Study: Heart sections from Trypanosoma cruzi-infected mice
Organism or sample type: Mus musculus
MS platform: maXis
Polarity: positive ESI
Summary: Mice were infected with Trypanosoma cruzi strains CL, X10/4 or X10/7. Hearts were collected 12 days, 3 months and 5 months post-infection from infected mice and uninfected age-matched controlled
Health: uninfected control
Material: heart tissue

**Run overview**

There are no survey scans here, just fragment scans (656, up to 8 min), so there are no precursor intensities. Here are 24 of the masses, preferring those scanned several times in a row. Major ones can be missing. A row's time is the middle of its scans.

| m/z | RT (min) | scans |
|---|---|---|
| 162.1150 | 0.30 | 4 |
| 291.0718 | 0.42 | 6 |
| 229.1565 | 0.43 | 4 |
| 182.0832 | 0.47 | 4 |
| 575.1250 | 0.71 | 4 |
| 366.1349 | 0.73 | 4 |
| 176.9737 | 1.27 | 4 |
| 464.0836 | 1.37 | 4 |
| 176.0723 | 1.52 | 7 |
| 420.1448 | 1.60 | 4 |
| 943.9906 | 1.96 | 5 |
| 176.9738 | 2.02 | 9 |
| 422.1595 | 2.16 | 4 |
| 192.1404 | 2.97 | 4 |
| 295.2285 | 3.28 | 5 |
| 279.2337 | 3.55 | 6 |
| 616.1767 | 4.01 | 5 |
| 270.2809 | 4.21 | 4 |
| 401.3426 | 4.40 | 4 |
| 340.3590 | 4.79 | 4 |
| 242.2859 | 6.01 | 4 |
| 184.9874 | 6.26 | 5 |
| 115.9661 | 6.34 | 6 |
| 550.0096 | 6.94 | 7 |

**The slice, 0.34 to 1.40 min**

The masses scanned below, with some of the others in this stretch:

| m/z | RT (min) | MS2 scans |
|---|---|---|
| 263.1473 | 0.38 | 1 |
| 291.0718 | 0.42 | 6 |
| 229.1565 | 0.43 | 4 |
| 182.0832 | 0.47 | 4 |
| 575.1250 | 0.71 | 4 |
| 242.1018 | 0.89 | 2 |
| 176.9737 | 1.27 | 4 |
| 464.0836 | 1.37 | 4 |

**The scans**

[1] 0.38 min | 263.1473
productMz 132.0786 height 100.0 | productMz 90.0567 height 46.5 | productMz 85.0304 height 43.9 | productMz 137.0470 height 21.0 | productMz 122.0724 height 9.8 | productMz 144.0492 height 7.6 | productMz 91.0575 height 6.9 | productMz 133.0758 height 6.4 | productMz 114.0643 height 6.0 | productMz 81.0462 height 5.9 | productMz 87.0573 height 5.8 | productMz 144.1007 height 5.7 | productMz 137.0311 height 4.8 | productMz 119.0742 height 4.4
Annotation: Tentatively Creatine, CN(CC(=O)O)C(=N)N (C4H9N3O2, [2M+H]+). This ion alone may not settle the call. (p = 0.66).
Peaks: m/z 137.0470 C5H5N4O+; m/z 122.0724 C6H8N3+; m/z 90.0567 C3H8NO2+; m/z 87.0573 C3H7N2O+; m/z 81.0462 C4H5N2+

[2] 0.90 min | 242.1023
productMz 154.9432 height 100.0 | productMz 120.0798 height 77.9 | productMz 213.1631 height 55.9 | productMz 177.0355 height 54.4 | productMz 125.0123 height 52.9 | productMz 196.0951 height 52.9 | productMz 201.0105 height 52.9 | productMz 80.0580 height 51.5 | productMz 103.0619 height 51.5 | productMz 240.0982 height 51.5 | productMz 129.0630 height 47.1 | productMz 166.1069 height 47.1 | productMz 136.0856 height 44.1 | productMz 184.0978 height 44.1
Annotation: Tentative composition C9H17NNaO5+. This ion alone may not settle the call.

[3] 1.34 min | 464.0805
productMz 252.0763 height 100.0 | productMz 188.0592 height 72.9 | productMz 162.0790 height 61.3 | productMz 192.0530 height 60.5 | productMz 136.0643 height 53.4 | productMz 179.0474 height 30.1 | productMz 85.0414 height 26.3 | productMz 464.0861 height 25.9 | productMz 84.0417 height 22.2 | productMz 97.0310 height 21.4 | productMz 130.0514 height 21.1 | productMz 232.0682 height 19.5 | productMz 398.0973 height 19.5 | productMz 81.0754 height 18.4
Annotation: [M+H]+ of C14H18N5O11P, probably N(6)-(1,2-dicarboxyethyl)-AMP, O=C(O)CC(Nc1ncnc2c1ncn2C1OC(COP(=O)(O)O)C(O)C1O)C(=O)O. (p = 0.79).
Peaks: m/z 464.0861 C14H19N5O11P+ (precursor); m/z 85.0414 C3H5N2O+
Possible structures for C14H18N5O11P [M+H]+ (probability): 0.79 N(6)-(1,2-dicarboxyethyl)-AMP, O=C(O)CC(Nc1ncnc2c1ncn2C1OC(COP(=O)(O)O)C(O)C1O)C(=O)O; 0.21 other

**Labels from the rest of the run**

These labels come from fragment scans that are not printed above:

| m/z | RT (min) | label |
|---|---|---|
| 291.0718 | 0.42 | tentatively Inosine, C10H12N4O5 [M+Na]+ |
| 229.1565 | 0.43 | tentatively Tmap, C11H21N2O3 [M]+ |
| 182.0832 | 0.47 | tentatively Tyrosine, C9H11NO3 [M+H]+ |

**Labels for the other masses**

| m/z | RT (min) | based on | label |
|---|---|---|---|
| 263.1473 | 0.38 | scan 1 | tentatively Creatine, C4H9N3O2 [2M+H]+ |
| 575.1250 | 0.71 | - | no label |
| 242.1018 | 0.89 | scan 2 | tentatively C9H17NNaO5+ |
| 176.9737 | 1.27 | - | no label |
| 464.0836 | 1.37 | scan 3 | likely N(6)-(1,2-dicarboxyethyl)-AMP, C14H18N5O11P [M+H]+ |